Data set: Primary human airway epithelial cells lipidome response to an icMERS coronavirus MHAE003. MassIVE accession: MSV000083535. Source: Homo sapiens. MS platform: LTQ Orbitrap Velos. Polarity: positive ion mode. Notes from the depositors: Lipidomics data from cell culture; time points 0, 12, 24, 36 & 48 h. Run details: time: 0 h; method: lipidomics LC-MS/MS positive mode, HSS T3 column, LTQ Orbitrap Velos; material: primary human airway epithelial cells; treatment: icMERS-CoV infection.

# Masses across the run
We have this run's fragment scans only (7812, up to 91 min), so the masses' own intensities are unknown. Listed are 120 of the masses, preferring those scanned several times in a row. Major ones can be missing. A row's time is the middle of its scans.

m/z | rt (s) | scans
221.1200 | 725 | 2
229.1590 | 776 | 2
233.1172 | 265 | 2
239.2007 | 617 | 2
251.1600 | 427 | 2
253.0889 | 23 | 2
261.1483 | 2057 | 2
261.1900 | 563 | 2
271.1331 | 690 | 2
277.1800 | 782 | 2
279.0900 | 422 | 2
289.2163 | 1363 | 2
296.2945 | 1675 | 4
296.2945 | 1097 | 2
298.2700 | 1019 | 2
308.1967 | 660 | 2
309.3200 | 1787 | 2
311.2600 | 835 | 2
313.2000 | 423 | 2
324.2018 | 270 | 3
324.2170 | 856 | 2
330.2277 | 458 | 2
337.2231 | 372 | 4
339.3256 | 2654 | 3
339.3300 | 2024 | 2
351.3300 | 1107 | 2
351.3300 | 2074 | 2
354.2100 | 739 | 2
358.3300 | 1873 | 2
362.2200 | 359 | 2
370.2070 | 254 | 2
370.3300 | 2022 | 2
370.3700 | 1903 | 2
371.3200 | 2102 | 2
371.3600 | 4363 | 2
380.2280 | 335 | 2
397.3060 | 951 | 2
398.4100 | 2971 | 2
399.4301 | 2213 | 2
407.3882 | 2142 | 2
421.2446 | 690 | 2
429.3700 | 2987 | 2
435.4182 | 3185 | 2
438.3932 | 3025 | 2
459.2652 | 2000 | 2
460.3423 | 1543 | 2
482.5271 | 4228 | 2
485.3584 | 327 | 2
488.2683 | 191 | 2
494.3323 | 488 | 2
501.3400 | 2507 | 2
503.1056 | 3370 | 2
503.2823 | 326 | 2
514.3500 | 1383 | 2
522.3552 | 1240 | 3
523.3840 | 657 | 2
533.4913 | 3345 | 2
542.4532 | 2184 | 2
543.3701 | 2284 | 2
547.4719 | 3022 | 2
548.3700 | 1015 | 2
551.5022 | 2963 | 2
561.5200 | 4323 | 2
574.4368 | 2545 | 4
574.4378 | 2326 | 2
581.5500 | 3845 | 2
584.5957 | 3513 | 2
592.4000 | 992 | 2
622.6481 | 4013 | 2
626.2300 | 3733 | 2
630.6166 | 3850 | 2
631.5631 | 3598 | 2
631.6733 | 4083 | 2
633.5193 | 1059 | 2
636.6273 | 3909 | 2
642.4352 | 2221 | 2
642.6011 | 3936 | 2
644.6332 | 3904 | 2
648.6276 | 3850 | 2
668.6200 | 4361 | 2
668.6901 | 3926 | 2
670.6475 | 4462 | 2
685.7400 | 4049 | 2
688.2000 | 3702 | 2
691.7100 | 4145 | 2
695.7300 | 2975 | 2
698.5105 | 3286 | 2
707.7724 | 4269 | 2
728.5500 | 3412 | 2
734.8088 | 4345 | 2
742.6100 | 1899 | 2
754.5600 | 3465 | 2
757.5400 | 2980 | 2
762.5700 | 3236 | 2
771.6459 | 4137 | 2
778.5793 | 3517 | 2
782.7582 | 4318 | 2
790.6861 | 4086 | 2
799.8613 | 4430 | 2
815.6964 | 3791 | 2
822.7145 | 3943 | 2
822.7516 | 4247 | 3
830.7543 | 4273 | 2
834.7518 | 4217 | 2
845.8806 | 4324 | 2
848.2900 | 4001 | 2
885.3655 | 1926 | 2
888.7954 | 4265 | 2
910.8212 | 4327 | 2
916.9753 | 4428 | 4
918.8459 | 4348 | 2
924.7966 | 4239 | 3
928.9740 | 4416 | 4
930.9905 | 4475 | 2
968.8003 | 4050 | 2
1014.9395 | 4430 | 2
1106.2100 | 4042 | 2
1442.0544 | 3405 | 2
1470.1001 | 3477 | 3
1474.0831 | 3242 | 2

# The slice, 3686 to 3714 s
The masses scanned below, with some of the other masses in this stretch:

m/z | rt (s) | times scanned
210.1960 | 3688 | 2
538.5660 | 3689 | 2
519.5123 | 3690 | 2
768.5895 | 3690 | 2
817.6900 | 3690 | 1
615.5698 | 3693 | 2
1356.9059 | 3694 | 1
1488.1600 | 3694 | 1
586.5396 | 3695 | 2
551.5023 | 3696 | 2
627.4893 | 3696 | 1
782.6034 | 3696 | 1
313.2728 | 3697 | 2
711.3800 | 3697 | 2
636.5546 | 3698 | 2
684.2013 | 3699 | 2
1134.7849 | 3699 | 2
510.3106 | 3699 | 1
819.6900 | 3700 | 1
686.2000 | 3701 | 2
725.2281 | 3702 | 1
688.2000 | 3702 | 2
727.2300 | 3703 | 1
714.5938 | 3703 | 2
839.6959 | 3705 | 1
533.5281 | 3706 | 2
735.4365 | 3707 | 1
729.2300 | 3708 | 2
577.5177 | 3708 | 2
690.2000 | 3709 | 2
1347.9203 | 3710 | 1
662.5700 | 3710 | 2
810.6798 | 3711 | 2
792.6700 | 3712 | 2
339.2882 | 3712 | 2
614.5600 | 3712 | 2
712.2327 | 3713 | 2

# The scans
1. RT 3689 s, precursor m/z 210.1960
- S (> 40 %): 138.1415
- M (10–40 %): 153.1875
Ion formula C12H24N3+; adduct and structure open. This scan alone may not settle the call.

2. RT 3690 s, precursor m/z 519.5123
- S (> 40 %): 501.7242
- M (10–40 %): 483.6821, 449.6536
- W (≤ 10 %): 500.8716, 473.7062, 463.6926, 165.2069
Tentative composition C35H67O2+. This scan alone may not settle the call. Some main peaks are unassigned, so the spectrum may be mixed.

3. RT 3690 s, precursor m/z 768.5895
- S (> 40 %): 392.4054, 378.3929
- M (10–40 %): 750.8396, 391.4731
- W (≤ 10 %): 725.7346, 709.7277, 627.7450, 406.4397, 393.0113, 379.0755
Ion formula C44H83NO7P+; adduct and structure open. This scan alone may not settle the call. Some main peaks are unassigned, so the spectrum may be mixed.

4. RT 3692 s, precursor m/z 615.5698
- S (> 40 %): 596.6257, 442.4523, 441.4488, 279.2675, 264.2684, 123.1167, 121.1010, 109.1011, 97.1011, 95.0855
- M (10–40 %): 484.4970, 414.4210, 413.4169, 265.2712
Peaks explained: 279.2675 C19H35O+, 121.1010 C9H13+, 109.1011 C8H13+, 95.0855 C7H11+. Tentative composition C41H75O3+.
Ranked candidates for C41H74O3 [M+H]+:
0.38 CCCCCC=CCC=CCCCCCCCCC1(CCCCCCCCC=CCC=CCCCCC)OCC(CCO)O1
0.62 something else

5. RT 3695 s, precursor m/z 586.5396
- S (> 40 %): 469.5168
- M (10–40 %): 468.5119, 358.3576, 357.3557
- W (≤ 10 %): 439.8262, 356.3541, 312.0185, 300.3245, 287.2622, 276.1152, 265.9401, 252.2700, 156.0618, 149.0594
Tentative composition C35H72NO5+.

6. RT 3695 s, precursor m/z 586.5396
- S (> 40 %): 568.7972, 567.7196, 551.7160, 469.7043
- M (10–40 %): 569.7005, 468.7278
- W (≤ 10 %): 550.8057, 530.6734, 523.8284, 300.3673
Tentative composition C35H72NO5+. Some main peaks are unassigned, so the spectrum may be mixed.

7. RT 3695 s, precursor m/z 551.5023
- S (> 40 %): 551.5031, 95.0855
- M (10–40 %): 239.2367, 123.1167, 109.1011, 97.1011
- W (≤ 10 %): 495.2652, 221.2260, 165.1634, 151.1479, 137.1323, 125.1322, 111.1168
Assigned product ions: 239.2367 C16H31O+, 123.1167 C9H15+, 109.1011 C8H13+, 95.0855 C7H11+. Ion formula C35H67O4+; adduct and structure open. Class: Glycerolipids.

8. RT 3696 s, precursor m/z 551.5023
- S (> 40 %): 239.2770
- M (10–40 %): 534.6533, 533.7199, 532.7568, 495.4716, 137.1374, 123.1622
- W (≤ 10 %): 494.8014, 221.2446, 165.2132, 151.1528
Ion formula C35H67O4+; adduct and structure open. This scan alone may not settle the call.

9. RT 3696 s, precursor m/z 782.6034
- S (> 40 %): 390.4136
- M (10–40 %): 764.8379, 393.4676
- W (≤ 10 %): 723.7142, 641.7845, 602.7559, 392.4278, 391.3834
Tentative composition C45H85NO7P+. This scan alone may not settle the call. Some main peaks are unassigned, so the spectrum may be mixed.

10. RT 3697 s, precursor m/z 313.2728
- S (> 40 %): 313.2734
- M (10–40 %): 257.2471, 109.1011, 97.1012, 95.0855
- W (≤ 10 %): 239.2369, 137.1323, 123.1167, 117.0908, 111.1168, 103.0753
Probably MG 16:0, C19H38O4, as [M+H-H2O]+.

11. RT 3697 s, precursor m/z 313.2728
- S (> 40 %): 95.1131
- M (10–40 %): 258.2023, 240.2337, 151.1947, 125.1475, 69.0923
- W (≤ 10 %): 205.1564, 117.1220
Ion formula C19H37O3+; adduct and structure open. This scan alone may not settle the call. Some main peaks are unassigned, so the spectrum may be mixed.

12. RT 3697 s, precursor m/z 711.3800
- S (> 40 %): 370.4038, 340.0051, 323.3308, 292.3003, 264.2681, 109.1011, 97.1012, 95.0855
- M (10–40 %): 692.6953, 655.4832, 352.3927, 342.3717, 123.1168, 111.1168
Low-mass fragments fit 123.1168 C9H15+, 111.1168 C8H15+, 109.1011 C8H13+, 97.1012 C7H13+, 95.0855 C7H11+.

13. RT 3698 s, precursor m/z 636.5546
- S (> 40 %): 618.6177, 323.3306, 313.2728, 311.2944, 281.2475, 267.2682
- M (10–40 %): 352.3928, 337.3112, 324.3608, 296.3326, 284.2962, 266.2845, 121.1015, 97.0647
Tentative composition C39H74NO5+.

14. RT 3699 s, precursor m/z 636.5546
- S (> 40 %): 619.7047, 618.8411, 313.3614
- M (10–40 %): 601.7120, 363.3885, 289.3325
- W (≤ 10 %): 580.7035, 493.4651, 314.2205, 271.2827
Tentative composition C39H74NO5+. This scan alone may not settle the call. Some main peaks are unassigned, so the spectrum may be mixed.

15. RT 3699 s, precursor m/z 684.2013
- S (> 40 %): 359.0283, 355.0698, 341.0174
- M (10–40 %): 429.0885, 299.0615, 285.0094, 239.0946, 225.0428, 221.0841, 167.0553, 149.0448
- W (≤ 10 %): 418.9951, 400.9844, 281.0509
Likely siloxane background ion.

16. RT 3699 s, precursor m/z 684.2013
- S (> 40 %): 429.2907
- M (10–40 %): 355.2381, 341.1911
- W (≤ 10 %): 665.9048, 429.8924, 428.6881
Likely siloxane background ion. This scan alone may not settle the call.

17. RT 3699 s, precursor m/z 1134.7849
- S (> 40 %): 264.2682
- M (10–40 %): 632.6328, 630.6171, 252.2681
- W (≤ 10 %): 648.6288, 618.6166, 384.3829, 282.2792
Tentatively iGb3Cer d18:1/24:1, CCCCCCCCC=CCCCCCCCCCCCCCC(=O)NC(COC1OC(CO)C(OC2OC(CO)C(O)C(OC3OC(CO)C(O)C(O)C3O)C2O)C(O)C1O)C(O)C=CCCCCCCCCCCCCC or a related isomer (C60H111NO18, [M+H]+). Class: Sphingolipids.

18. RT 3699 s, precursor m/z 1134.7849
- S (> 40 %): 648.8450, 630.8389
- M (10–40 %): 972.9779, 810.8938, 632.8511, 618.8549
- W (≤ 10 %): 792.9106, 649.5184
Ion formula C60H112NO18+; adduct and structure open. This scan alone may not settle the call.

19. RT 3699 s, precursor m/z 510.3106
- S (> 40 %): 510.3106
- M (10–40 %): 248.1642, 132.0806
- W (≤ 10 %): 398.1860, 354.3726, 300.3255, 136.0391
Fragments: 398.1860 C25H24N3O2+, 248.1642 C15H22NO2+, 132.0806 C9H10N+. [M+H]+ of C33H39N3O2, probably Cyasorb, CCCCCCCCOc1ccc(-c2nc(-c3ccc(C)cc3C)nc(-c3ccc(C)cc3C)n2)c(O)c1. Class: Phenol ethers.
Ranked candidates for C33H39N3O2 [M+H]+:
0.82 Cyasorb, CCCCCCCCOc1ccc(-c2nc(-c3ccc(C)cc3C)nc(-c3ccc(C)cc3C)n2)c(O)c1
0.03 CCCCC(CC)COc1ccc(-c2nc(-c3ccc(C)cc3C)nc(-c3ccc(C)cc3C)n2)c(O)c1
0.15 something else

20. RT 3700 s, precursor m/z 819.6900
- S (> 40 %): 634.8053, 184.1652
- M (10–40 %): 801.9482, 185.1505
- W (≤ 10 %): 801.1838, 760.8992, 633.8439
Tentative composition C46H96N2O7P+. This scan alone may not settle the call. Some main peaks are unassigned, so the spectrum may be mixed.

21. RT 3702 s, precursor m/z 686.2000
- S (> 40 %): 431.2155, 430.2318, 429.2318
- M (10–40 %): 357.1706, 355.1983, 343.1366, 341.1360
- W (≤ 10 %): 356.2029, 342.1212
Likely siloxane background ion. This scan alone may not settle the call.

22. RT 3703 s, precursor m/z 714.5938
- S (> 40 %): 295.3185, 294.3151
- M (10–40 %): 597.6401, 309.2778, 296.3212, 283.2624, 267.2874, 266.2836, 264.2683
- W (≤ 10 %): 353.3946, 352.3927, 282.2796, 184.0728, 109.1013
Low-mass fragments fit 109.1013 C8H13+.

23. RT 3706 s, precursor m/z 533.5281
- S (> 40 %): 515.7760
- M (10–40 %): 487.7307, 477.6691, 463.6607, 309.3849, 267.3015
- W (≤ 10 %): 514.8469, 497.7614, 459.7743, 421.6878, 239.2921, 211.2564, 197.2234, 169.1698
Ion formula C36H69O2+; adduct and structure open. This scan alone may not settle the call. Some main peaks are unassigned, so the spectrum may be mixed.

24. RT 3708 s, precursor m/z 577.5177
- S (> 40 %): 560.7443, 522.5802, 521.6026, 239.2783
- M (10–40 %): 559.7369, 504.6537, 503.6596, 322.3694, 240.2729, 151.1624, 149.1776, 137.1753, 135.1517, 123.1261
Ion formula C37H69O4+; adduct and structure open. This scan alone may not settle the call.

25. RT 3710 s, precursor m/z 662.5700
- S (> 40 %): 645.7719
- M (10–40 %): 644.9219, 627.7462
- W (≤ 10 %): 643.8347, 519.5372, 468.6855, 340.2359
Ion formula C41H76NO5+; adduct and structure open. This scan alone may not settle the call. Some main peaks are unassigned, so the spectrum may be mixed.

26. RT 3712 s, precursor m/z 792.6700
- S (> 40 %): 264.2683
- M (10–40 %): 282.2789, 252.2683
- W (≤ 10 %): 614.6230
Probably HexCer 42:2;O2, C48H91NO8, as [M+H-H2O]+.

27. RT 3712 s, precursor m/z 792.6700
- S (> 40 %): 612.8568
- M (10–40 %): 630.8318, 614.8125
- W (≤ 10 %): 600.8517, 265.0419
Ion formula C48H90NO7+; adduct and structure open. This scan alone may not settle the call. Some main peaks are unassigned, so the spectrum may be mixed.

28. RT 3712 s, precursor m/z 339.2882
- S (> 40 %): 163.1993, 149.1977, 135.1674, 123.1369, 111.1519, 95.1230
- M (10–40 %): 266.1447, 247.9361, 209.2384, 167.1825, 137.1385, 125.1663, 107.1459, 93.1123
Ion formula C21H39O3+; adduct and structure open. This scan alone may not settle the call. Some main peaks are unassigned, so the spectrum may be mixed.

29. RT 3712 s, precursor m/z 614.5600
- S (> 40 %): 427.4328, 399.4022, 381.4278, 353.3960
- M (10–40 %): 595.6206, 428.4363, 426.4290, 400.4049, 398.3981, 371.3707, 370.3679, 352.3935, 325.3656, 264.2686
Tentative composition C37H74NO5+. What was isolated is the M+2 isotope of that ion.

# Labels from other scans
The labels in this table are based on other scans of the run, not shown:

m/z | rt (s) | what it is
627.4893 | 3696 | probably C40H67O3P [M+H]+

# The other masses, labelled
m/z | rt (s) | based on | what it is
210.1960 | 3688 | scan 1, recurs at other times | probably C12H24N3+ (perhaps background, or a peak's tail)
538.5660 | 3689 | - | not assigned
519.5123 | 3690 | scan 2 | tentatively C35H67O2+ (the spectrum may be mixed)
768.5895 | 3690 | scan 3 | probably C44H83NO7P+ (the spectrum may be mixed)
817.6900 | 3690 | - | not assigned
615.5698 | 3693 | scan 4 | tentatively C41H75O3+
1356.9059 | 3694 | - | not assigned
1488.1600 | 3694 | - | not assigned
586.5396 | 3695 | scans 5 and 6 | tentatively C35H72NO5+
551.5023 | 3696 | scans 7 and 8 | C35H67O4+
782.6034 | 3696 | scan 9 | tentatively C45H85NO7P+ (the spectrum may be mixed)
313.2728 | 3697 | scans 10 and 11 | likely MG 16:0, C19H38O4 [M+H-H2O]+
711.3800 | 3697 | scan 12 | not assigned
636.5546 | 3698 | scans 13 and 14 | tentatively C39H74NO5+
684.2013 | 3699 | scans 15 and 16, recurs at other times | probably a siloxane background ion (perhaps background, or a peak's tail)
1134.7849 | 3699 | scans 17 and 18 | tentatively iGb3Cer d18:1/24:1 or an isomer, C60H111NO18 [M+H]+
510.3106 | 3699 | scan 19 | likely Cyasorb, C33H39N3O2 [M+H]+, usually a lab contaminant
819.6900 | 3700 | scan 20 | tentatively C46H96N2O7P+ (the spectrum may be mixed)
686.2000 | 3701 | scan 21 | probably a siloxane background ion
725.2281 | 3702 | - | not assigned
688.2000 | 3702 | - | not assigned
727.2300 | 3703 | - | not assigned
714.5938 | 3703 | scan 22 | not assigned
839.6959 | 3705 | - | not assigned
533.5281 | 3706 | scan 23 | probably C36H69O2+ (the spectrum may be mixed)
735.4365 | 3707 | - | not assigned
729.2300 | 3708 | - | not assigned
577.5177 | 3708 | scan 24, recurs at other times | probably C37H69O4+ (perhaps background, or a peak's tail)
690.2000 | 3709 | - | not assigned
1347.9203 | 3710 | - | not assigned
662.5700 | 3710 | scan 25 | probably C41H76NO5+ (the spectrum may be mixed)
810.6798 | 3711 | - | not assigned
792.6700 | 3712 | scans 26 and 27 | likely HexCer 42:2;O2, C48H91NO8 [M+H-H2O]+
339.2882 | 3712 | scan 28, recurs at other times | probably C21H39O3+ (the spectrum may be mixed) (perhaps background, or a peak's tail)
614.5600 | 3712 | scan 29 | perhaps an isotope peak of C37H74NO5+
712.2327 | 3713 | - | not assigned